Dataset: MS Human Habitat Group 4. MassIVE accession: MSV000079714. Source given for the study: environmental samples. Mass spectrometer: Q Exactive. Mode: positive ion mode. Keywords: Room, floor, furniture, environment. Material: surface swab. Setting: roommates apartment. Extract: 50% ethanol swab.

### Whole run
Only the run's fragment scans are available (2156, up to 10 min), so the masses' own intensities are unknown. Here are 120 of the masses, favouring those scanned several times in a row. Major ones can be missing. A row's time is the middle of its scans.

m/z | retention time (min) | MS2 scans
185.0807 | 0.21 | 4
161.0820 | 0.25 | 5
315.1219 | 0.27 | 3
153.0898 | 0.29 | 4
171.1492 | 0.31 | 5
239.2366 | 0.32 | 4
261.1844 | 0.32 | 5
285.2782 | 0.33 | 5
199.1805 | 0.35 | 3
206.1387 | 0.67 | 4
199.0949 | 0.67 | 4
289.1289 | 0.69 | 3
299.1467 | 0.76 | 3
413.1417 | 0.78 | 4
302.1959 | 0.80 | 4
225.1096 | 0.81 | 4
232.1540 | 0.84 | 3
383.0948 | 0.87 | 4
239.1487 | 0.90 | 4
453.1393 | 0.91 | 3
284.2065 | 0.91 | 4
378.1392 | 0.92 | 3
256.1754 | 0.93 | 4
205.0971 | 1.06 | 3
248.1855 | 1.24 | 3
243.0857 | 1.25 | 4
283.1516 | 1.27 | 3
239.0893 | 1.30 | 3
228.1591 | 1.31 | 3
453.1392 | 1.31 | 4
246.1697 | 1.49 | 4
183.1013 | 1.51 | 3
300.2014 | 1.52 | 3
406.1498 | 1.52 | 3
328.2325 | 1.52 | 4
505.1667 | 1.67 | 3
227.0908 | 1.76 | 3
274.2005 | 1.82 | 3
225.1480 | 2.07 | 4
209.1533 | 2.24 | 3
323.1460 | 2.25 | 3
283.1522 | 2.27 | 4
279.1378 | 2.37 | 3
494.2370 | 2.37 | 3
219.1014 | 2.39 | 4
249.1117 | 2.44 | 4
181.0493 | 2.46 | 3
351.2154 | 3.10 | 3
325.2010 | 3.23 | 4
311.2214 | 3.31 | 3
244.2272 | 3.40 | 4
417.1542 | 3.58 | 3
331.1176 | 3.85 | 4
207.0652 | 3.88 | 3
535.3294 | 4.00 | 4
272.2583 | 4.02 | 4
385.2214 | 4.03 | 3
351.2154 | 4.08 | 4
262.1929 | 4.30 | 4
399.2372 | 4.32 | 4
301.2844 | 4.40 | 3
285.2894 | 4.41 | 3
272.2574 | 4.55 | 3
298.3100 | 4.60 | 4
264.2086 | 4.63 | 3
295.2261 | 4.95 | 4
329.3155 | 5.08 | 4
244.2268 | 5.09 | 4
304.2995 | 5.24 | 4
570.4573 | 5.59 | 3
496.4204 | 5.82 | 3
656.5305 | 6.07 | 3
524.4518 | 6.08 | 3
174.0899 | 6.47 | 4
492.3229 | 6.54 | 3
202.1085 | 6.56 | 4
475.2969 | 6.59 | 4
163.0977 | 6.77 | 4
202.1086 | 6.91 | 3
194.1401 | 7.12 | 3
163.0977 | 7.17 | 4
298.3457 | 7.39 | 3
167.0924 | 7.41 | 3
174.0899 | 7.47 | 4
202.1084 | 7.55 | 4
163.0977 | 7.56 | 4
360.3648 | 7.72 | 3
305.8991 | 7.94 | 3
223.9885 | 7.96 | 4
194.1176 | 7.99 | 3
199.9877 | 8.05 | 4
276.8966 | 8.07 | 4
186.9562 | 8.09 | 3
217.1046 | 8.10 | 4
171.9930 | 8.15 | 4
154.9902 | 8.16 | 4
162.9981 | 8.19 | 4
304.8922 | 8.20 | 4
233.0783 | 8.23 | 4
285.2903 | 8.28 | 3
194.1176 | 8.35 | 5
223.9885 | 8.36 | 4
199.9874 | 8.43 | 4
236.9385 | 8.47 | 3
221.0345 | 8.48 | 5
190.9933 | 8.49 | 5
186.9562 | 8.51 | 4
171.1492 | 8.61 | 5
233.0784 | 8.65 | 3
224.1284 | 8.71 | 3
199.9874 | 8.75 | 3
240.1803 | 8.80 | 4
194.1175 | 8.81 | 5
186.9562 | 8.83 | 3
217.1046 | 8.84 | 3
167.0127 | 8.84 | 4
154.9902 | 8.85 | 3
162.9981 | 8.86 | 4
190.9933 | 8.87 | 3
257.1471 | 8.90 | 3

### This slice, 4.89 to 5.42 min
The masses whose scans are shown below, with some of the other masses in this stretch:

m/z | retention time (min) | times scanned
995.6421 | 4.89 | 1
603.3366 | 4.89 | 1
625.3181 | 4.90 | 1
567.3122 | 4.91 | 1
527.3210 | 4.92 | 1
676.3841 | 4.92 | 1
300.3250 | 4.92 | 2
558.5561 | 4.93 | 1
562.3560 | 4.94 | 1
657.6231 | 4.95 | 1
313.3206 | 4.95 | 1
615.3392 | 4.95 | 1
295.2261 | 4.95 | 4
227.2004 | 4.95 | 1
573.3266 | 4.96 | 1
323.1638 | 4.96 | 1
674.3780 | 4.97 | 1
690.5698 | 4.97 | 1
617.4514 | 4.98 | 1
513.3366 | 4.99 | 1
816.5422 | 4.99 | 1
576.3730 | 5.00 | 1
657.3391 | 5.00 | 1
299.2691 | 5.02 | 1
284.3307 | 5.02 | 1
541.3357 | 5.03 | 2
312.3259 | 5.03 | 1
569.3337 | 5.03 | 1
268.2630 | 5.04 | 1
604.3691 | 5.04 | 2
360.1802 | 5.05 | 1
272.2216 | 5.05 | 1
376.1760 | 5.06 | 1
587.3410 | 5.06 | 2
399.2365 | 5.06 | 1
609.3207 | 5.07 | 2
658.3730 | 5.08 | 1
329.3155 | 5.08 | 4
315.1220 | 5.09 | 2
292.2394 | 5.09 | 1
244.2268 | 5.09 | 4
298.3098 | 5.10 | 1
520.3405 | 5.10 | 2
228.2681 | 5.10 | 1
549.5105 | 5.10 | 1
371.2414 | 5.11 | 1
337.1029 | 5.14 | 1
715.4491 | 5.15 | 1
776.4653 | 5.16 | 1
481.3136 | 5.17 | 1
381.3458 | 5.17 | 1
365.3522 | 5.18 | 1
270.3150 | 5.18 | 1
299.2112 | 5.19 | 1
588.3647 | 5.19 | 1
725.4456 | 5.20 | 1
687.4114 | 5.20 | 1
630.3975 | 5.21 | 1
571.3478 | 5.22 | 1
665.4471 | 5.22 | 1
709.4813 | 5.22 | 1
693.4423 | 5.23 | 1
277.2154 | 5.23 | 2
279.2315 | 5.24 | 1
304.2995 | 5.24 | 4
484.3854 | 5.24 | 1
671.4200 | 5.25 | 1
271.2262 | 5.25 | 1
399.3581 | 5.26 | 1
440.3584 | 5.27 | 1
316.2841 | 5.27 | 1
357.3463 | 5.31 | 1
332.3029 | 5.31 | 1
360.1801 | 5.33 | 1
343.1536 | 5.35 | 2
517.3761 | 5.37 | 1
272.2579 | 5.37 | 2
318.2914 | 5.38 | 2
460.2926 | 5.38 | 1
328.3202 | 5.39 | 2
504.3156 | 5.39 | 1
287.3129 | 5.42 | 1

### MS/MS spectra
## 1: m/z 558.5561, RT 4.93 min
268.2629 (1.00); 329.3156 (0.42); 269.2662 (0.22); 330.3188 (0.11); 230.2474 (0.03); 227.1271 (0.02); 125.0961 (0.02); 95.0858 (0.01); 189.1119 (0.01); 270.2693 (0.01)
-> Tentative formulas, best first: C33H72N3O3+ 0.08. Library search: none.

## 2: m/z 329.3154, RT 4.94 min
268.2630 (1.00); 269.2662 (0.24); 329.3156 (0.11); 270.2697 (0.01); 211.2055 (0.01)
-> [M+H]+ of C19H40N2O2; a weak lead is N,N-dimethyl-3-(tetradecanoylamino)propan-1-amine oxide, CCCCCCCCCCCCCC(=O)NCCC[N+](C)(C)[O-] or something close to it. Estimated probability 0.52. Class: Fatty Acyls.
Ranked candidates for C19H40N2O2 [M+H]+:
  N,N-dimethyl-3-(tetradecanoylamino)propan-1-amine oxide, CCCCCCCCCCCCCC(=O)NCCC[N+](C)(C)[O-]: 48%
  not listed: 52%
Assigned peaks:
  m/z 329.3156 C19H41N2O2+ (precursor)
  m/z 268.2630 C17H34NO+ (C2H7NO lost)

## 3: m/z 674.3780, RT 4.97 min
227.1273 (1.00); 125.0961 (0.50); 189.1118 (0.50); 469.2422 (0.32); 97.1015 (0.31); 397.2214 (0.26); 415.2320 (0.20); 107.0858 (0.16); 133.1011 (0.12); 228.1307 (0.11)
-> Small ions: 133.1011 C10H13+, 107.0858 C8H11+, 97.1015 C7H13+. No formula scored well. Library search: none.

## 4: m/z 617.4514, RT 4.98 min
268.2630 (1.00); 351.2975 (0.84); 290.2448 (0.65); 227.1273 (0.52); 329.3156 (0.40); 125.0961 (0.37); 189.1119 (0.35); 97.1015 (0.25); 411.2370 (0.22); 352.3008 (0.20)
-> Small ions: 97.1015 C7H13+. No formula scored well. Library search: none.

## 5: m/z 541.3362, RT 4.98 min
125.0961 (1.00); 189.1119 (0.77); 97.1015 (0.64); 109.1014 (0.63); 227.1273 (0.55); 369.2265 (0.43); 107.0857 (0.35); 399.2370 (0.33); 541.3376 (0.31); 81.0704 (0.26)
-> Tentative formulas, best first: C29H49O9+ 0.81. Assuming C29H49O9+: fragments: 399.2370 C21H35O7+, 369.2265 C20H33O6+, 227.1273 C12H19O4+, 189.1119 C9H17O4+, 109.1014 C8H13+, 107.0857 C8H11+, 97.1015 C7H13+, 81.0704 C6H9+. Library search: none.

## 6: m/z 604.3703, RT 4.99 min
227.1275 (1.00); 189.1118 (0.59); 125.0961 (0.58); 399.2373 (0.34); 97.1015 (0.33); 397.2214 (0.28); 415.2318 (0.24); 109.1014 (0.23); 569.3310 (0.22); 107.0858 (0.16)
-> Best ion formula, uncertain: C30H54NO11+.
Assigned peaks:
  m/z 569.3310 C30H49O10+ (H2O + NH3 lost)
  m/z 415.2318 C21H35O8+
  m/z 399.2373 C21H35O7+
  m/z 397.2214 C21H33O7+
  m/z 227.1275 C12H19O4+
  m/z 189.1118 C9H17O4+
  m/z 109.1014 C8H13+
  m/z 107.0858 C8H11+
  m/z 97.1015 C7H13+

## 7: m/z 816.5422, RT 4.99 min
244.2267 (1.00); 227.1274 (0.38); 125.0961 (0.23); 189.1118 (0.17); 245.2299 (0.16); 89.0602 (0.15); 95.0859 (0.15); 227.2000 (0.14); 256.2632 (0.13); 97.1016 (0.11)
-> Small ions: 97.1016 C7H13+, 95.0859 C7H11+, 89.0602 C4H9O2+. Often a marker: 89.0602 (polyethylene glycol unit); isomers are possible. No formula scored well. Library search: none.

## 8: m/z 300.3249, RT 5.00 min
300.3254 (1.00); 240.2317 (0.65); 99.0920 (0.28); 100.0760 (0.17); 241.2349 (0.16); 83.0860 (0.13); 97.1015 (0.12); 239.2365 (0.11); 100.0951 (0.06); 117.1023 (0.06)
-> Small ions: 100.0760 C5H10NO+, 99.0920 C5H11N2+, 97.1015 C7H13+, 83.0860 C6H11+. No formula scored well. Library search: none.

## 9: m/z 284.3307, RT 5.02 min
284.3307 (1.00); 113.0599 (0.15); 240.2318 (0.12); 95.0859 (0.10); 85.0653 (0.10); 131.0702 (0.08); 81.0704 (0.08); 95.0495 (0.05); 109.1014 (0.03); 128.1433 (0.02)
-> Best ion formula, uncertain: C19H42N+. A better scan would help confirm this.

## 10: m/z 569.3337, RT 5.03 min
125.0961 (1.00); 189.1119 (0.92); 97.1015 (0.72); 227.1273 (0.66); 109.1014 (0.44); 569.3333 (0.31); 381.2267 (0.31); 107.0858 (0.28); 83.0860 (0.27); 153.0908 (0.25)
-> Small ions: 109.1014 C8H13+, 107.0858 C8H11+, 97.1015 C7H13+, 83.0860 C6H11+. Tentative formulas, best first: C29H50N2O7P+ 0.16; C31H45N4O6+ 0.10. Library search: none.

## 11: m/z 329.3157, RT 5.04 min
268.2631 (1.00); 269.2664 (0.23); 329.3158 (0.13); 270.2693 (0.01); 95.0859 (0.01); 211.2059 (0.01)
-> [M+H]+ of C19H40N2O2; a weak lead is N,N-dimethyl-3-(tetradecanoylamino)propan-1-amine oxide, CCCCCCCCCCCCCC(=O)NCCC[N+](C)(C)[O-] or something close to it. Estimated probability 0.62. Class: Fatty Acyls.
Assigned peaks:
  m/z 329.3158 C19H41N2O2+ (precursor)
  m/z 268.2631 C17H34NO+ (C2H7NO lost)

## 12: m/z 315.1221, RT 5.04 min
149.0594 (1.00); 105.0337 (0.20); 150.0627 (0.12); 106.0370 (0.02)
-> [M+H]+ of C18H18O5; probably Diethylene glycol dibenzoate, O=C(OCCOCCOC(=O)c1ccccc1)c1ccccc1 or a near isomer. Estimated probability 0.89.
Ranked candidates for C18H18O5 [M+H]+:
  Diethylene glycol dibenzoate, O=C(OCCOCCOC(=O)c1ccccc1)c1ccccc1: 42%
  not listed: 58%
Assigned peaks:
  m/z 149.0594 C9H9O2+
  m/z 105.0337 C7H5O+

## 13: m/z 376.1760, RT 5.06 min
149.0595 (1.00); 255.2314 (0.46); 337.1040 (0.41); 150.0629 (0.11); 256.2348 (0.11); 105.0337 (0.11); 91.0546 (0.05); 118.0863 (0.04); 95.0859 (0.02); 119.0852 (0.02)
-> Likely Triethylene glycol dibenzoate, O=C(OCCOCCOCCOC(=O)c1ccccc1)c1ccccc1 (C20H22O6, [M+NH4]+). Estimated probability 0.87. Class: Benzene and substituted derivatives.
Ranked candidates for C20H22O6 [M+NH4]+:
  Triethylene glycol dibenzoate, O=C(OCCOCCOCCOC(=O)c1ccccc1)c1ccccc1: 87%
  not listed: 13%
Assigned peaks:
  m/z 149.0595 C9H9O2+
  m/z 105.0337 C7H5O+ benzoyl
  m/z 91.0546 C7H7+

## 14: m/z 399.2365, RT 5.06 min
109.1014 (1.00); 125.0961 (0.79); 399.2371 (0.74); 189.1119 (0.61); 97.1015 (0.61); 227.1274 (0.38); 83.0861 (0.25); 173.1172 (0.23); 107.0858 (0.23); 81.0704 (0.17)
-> Composition C21H35O7+; not identified further. May be an in-source fragment. Estimated probability 0.94.
Assigned peaks:
  m/z 399.2371 C21H35O7+ (precursor)
  m/z 227.1274 C12H19O4+
  m/z 189.1119 C9H17O4+
  m/z 173.1172 C9H17O3+
  m/z 109.1014 C8H13+
  m/z 107.0858 C8H11+
  m/z 97.1015 C7H13+
  m/z 83.0861 C6H11+
  m/z 81.0704 C6H9+

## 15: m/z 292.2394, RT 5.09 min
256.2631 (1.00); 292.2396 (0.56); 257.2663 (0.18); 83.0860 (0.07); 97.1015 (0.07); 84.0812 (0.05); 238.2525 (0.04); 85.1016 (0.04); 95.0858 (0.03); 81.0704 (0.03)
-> Losses from the precursor: HCl to 256.2631. Small ions: 97.1015 C7H13+, 83.0860 C6H11+. No formula scored well. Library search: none.

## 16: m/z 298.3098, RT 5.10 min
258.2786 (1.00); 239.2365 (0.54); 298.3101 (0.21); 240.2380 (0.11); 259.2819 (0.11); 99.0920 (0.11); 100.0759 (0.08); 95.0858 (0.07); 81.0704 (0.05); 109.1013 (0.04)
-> Composition C19H40NO+; not identified further. Estimated probability 0.97.
Assigned peaks:
  m/z 298.3101 C19H40NO+ (precursor)
  m/z 258.2786 C16H36NO+ (C3H4 lost)
  m/z 239.2365 C16H31O+ (C3H9N lost)
  m/z 109.1013 C8H13+
  m/z 100.0759 C5H10NO+
  m/z 95.0858 C7H11+
  m/z 81.0704 C6H9+

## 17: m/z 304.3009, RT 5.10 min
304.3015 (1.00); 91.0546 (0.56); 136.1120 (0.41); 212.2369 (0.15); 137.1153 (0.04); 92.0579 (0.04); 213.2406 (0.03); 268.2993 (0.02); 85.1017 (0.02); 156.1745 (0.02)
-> Ion C21H38N+, likely [M]+ of C21H38N; structure open. Estimated probability 0.89. Class: Benzene and substituted derivatives.
Assigned peaks:
  m/z 304.3015 C21H38N+ (precursor)
  m/z 212.2369 C14H30N+ (C7H8 lost)
  m/z 136.1120 C9H14N+
  m/z 91.0546 C7H7+
  m/z 85.1017 C6H13+

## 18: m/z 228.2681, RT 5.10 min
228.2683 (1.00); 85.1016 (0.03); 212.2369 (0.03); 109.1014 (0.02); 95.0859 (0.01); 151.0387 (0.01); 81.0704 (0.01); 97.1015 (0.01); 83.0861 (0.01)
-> Composition C15H34N+; not identified further. Estimated probability 0.99.
Assigned peaks:
  m/z 228.2683 C15H34N+ (precursor)
  m/z 212.2369 C14H30N+ (CH4 lost)
  m/z 97.1015 C7H13+
  m/z 85.1016 C6H13+
  m/z 83.0861 C6H11+

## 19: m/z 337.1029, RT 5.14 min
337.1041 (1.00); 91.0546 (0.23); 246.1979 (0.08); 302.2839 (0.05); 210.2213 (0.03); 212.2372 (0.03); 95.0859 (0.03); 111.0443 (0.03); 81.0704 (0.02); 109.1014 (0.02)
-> Elutes with scan 12, and together they fit one molecule, C18H18O5, as [M+H]+ there and [M+Na]+ here. The ion is then C18H18NaO5+.
Assigned peaks:
  m/z 337.1041 C18H18NaO5+ (precursor)
  m/z 111.0443 C6H7O2+
  m/z 109.1014 C8H13+
  m/z 95.0859 C7H11+
  m/z 91.0546 C7H7+
  m/z 81.0704 C6H9+

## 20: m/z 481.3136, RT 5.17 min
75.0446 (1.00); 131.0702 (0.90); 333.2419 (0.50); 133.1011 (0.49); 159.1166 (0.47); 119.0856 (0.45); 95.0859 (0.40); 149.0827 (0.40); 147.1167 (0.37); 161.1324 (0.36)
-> Best ion formula, uncertain: C27H45O7+. Estimated probability 0.63.
Assigned peaks:
  m/z 333.2419 C21H33O3+
  m/z 161.1324 C12H17+
  m/z 159.1166 C12H15+
  m/z 147.1167 C11H15+
  m/z 133.1011 C10H13+
  m/z 131.0702 C6H11O3+
  m/z 119.0856 C9H11+
  m/z 95.0859 C7H11+
  m/z 75.0446 C3H7O2+

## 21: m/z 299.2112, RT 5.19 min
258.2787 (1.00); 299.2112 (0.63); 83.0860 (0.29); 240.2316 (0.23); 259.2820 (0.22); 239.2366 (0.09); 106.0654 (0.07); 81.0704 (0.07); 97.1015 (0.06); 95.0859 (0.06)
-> Small ions: 106.0654 C7H8N+, 97.1015 C7H13+, 95.0859 C7H11+, 83.0860 C6H11+, 81.0704 C6H9+. No formula scored well. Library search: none.

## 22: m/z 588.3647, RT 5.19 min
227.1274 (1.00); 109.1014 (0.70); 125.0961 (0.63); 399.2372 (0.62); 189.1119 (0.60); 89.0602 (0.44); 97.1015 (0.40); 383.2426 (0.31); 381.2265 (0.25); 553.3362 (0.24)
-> Small ions: 109.1014 C8H13+, 97.1015 C7H13+, 89.0602 C4H9O2+. Often a marker: 89.0602 (polyethylene glycol unit); isomers are possible. No formula scored well. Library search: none.

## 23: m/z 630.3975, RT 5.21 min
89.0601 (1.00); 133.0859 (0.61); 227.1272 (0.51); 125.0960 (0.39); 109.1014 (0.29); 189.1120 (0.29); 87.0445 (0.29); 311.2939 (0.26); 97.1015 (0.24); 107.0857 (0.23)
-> Small ions: 133.0859 C6H13O3+, 109.1014 C8H13+, 107.0857 C8H11+, 97.1015 C7H13+, 89.0601 C4H9O2+, 87.0445 C4H7O2+. Often a marker: 133.0859 (polyethylene glycol unit), 89.0601 (polyethylene glycol unit); isomers are possible. Tentative formulas, best first: C36H56NO8+ 0.16. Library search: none.

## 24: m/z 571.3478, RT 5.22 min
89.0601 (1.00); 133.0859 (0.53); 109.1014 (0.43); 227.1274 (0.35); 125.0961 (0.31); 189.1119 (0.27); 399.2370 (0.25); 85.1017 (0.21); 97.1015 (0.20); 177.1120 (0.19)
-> Best ion formula, uncertain: C30H51O10+.
Assigned peaks:
  m/z 399.2370 C21H35O7+
  m/z 227.1274 C12H19O4+
  m/z 189.1119 C9H17O4+
  m/z 177.1120 C8H17O4+
  m/z 133.0859 C6H13O3+
  m/z 109.1014 C8H13+
  m/z 97.1015 C7H13+
  m/z 89.0601 C4H9O2+
  m/z 85.1017 C6H13+

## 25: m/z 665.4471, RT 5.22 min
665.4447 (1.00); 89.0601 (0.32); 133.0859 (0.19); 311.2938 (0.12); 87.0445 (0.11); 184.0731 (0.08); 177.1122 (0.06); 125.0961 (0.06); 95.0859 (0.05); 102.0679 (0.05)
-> Best ion formula, uncertain: C32H66NaO12+. Another ion of the same compound would help confirm this. Estimated probability 0.71.
Assigned peaks:
  m/z 665.4447 C32H66NaO12+ (precursor)
  m/z 311.2938 C20H39O2+
  m/z 177.1122 C8H17O4+
  m/z 133.0859 C6H13O3+
  m/z 95.0859 C7H11+
  m/z 89.0601 C4H9O2+
  m/z 87.0445 C4H7O2+

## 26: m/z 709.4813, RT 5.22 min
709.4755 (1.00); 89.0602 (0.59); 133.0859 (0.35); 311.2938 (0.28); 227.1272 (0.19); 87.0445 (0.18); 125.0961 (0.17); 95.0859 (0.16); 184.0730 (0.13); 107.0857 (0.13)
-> Small ions: 133.0859 C6H13O3+, 107.0857 C8H11+, 95.0859 C7H11+, 89.0602 C4H9O2+, 87.0445 C4H7O2+. Often a marker: 133.0859 (polyethylene glycol unit), 89.0602 (polyethylene glycol unit); isomers are possible. No formula scored well. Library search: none.

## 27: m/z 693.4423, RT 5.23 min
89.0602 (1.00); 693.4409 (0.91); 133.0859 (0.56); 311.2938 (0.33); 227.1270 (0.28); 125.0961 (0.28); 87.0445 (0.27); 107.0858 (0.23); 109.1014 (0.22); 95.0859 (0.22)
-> Small ions: 133.0859 C6H13O3+, 109.1014 C8H13+, 107.0858 C8H11+, 95.0859 C7H11+, 89.0602 C4H9O2+, 87.0445 C4H7O2+. Often a marker: 133.0859 (polyethylene glycol unit), 89.0602 (polyethylene glycol unit); isomers are possible. Tentative formulas, best first: C35H65O13+ 0.22. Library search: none.

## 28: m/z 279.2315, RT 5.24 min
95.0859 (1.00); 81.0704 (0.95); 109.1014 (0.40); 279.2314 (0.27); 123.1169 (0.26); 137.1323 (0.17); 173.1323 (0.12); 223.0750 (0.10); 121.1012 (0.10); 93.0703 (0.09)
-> Probably FA 18:3, C18H30O2, as [M+H]+. Estimated probability 0.83.
Assigned peaks:
  m/z 279.2314 C18H31O2+ (precursor)
  m/z 137.1323 C10H17+
  m/z 123.1169 C9H15+
  m/z 121.1012 C9H13+
  m/z 109.1014 C8H13+
  m/z 95.0859 C7H11+
  m/z 93.0703 C7H9+
  m/z 81.0704 C6H9+

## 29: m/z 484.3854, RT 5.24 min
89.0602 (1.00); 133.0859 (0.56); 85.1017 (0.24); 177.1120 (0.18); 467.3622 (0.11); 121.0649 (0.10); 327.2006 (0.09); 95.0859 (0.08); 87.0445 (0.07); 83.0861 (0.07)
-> Ion C24H54NO8+, likely [M+NH4]+ of C24H50O8; structure open. Estimated probability 0.97. Class: Organooxygen compounds.
Ranked candidates for C24H50O8 [M+NH4]+:
  CCCCCCCCCCOCCOCCOCCOCCOCCOCCOCCO: 50%
  not listed: 50%
Assigned peaks:
  m/z 327.2006 C14H31O8+
  m/z 177.1120 C8H17O4+
  m/z 133.0859 C6H13O3+
  m/z 121.0649 C8H9O+
  m/z 95.0859 C7H11+
  m/z 89.0602 C4H9O2+
  m/z 87.0445 C4H7O2+
  m/z 85.1017 C6H13+
  m/z 83.0861 C6H11+

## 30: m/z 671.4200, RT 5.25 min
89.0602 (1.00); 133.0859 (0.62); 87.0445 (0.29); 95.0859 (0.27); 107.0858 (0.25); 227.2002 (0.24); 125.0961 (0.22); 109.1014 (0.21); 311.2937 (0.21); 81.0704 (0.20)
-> Small ions: 133.0859 C6H13O3+, 109.1014 C8H13+, 107.0858 C8H11+, 95.0859 C7H11+, 89.0602 C4H9O2+, 87.0445 C4H7O2+, 81.0704 C6H9+. Often a marker: 133.0859 (polyethylene glycol unit), 89.0602 (polyethylene glycol unit); isomers are possible. No formula scored well. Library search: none.

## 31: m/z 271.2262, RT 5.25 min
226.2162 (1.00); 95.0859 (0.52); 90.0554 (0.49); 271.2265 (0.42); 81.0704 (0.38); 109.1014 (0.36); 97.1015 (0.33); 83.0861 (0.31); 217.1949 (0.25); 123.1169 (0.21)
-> Ion C16H31O3+, likely [M+H]+ of C16H30O3; structure open. Estimated probability 0.85.
Assigned peaks:
  m/z 271.2265 C16H31O3+ (precursor)
  m/z 217.1949 C16H25+ (3 H2O lost)
  m/z 123.1169 C9H15+
  m/z 109.1014 C8H13+
  m/z 97.1015 C7H13+
  m/z 95.0859 C7H11+
  m/z 83.0861 C6H11+
  m/z 81.0704 C6H9+

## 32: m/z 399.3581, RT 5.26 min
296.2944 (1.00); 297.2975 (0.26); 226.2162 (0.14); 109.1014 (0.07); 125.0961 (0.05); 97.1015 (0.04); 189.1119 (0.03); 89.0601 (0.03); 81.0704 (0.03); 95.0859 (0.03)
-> [M+H]+ of C23H46N2O3; probably pendecamaine, CCCCCCCCCCCCCCCC(=O)NCCC[N+](C)(C)CC(=O)[O-] or a near isomer. Estimated probability 0.78. Class: Carboxylic acids and derivatives.
Assigned peaks:
  m/z 296.2944 C19H38NO+
  m/z 226.2162 C14H28NO+
  m/z 109.1014 C8H13+
  m/z 97.1015 C7H13+

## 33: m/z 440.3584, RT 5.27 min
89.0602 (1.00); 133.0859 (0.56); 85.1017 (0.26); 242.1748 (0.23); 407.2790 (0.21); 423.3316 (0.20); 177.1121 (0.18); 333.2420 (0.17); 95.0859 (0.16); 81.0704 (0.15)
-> Composition C22H50NO7+; not identified further. Estimated probability 0.95. Class: Organooxygen compounds. A better scan would help confirm this.
Assigned peaks:
  m/z 423.3316 C22H47O7+ (NH3 lost)
  m/z 242.1748 C13H24NO3+
  m/z 177.1121 C8H17O4+
  m/z 133.0859 C6H13O3+
  m/z 95.0859 C7H11+
  m/z 89.0602 C4H9O2+
  m/z 85.1017 C6H13+
  m/z 81.0704 C6H9+

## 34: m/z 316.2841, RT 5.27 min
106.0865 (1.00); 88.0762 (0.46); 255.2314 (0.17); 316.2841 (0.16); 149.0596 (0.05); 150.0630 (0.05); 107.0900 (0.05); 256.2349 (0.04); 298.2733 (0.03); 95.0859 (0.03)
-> [M+H]+ of C18H37NO3; probably N,N-bis(2-hydroxyethyl)tetradecanamide, CCCCCCCCCCCCCC(=O)N(CCO)CCO or a near isomer. Estimated probability 0.73. Class: Fatty Acyls.
Assigned peaks:
  m/z 316.2841 C18H38NO3+ (precursor)
  m/z 255.2314 C16H31O2+ (C2H7NO lost)
  m/z 106.0865 C4H12NO2+
  m/z 88.0762 C4H10NO+

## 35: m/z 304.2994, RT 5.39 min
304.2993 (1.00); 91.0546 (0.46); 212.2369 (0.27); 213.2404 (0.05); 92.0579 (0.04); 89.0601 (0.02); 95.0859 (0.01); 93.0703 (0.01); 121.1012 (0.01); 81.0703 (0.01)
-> [M]+ of C21H38N; a weak lead is Benzododecinium, CCCCCCCCCCCC[N+](C)(C)Cc1ccccc1 or something close to it. Estimated probability 0.70. Class: Benzene and substituted derivatives.
Assigned peaks:
  m/z 304.2993 C21H38N+ (precursor)
  m/z 212.2369 C14H30N+ (C7H8 lost)
  m/z 91.0546 C7H7+

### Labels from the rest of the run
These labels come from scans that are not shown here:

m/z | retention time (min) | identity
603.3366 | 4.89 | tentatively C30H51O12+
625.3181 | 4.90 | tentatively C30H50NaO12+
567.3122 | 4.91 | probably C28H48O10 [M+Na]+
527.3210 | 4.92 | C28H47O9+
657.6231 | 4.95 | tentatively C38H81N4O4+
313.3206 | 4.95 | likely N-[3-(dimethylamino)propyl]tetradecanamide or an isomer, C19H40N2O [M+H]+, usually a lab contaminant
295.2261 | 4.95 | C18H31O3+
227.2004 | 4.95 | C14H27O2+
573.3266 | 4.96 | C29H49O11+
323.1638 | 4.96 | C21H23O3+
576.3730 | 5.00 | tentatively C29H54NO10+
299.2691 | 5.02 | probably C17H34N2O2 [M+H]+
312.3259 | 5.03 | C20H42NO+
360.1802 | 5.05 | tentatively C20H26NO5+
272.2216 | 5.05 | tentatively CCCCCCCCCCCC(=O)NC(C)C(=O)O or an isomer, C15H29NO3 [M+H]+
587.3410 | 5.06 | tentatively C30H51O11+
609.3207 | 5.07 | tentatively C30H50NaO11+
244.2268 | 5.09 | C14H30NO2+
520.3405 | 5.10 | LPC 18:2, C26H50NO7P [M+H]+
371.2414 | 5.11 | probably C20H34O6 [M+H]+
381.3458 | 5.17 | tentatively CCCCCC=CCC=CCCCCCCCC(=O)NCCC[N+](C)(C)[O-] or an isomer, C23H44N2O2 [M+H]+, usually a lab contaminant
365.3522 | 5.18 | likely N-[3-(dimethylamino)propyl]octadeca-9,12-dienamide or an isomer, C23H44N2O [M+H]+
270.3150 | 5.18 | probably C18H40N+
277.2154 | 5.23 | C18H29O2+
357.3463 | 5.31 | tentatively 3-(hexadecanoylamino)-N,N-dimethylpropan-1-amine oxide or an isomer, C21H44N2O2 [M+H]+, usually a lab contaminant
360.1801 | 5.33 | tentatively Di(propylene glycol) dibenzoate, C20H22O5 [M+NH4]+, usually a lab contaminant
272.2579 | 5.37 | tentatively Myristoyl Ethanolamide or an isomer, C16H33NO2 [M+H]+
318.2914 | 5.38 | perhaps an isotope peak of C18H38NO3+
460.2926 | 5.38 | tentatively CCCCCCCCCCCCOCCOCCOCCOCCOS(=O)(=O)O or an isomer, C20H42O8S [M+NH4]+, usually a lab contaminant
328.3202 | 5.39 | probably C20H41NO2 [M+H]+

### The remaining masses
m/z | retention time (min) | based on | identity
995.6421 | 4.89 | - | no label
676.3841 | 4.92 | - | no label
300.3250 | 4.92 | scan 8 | no label
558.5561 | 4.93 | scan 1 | no label
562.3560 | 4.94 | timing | probably [M+NH4]+ of the molecule that gives 567.3122 (C28H48O10)
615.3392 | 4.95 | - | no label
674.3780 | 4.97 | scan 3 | no label
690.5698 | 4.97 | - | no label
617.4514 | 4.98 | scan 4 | no label
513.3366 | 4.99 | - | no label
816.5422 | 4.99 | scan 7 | no label
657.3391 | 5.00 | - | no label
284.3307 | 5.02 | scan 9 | tentatively C19H42N+
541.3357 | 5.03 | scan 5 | no label
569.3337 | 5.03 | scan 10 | no label
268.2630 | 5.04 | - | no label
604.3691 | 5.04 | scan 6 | tentatively C30H54NO11+
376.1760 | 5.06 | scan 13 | likely Triethylene glycol dibenzoate, C20H22O6 [M+NH4]+, usually a lab contaminant
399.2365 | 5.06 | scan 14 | C21H35O7+
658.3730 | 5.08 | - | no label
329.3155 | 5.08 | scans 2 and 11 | tentatively N,N-dimethyl-3-(tetradecanoylamino)propan-1-amine oxide or an isomer, C19H40N2O2 [M+H]+, usually a lab contaminant
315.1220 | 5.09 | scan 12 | likely Diethylene glycol dibenzoate or an isomer, C18H18O5 [M+H]+, usually a lab contaminant
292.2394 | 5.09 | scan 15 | no label
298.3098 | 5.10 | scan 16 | C19H40NO+
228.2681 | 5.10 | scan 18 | C15H34N+
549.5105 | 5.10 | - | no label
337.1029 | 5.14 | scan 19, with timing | probably [M+Na]+ of the molecule that gives 315.1220 (likely Diethylene glycol dibenzoate or an isomer), usually a lab contaminant
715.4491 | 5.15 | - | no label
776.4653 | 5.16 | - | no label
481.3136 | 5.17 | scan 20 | tentatively C27H45O7+
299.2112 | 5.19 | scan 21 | no label
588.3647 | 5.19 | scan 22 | no label
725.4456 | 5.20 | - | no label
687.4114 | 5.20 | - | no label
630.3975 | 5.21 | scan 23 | no label
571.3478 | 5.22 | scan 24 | tentatively C30H51O10+
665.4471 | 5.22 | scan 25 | tentatively C32H66NaO12+
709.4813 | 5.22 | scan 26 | no label
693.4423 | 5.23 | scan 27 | no label
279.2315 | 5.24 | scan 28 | likely FA 18:3, C18H30O2 [M+H]+
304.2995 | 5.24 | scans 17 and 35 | tentatively Benzododecinium or an isomer, C21H38N [M]+, usually a lab contaminant
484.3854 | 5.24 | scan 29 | probably C24H50O8 [M+NH4]+
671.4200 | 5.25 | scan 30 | no label
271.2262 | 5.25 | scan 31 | probably C16H30O3 [M+H]+
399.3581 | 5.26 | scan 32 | likely pendecamaine or an isomer, C23H46N2O3 [M+H]+, usually a lab contaminant
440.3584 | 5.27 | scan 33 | probably C22H50NO7+
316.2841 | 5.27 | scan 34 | likely N,N-bis(2-hydroxyethyl)tetradecanamide or an isomer, C18H37NO3 [M+H]+, usually a lab contaminant
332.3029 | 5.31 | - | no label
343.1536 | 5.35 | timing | probably [M+H]+ of the molecule that gives 360.1801 (tentatively Di(propylene glycol) dibenzoate), usually a lab contaminant
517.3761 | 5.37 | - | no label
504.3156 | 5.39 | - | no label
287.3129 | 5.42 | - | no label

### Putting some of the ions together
- At 4.91 min, 2 masses probably come from one molecule, C28H48O10: 567.3122 [M+Na]+ and 562.3560 [M+NH4]+.
- At 5.09 min, 2 masses probably come from one molecule, likely Diethylene glycol dibenzoate or an isomer (C18H18O5), usually a lab contaminant: 315.1220 [M+H]+ and 337.1029 [M+Na]+.
- At 5.33 min, 2 masses probably come from one molecule, tentatively Di(propylene glycol) dibenzoate (C20H22O5), usually a lab contaminant: 360.1801 [M+NH4]+ and 343.1536 [M+H]+.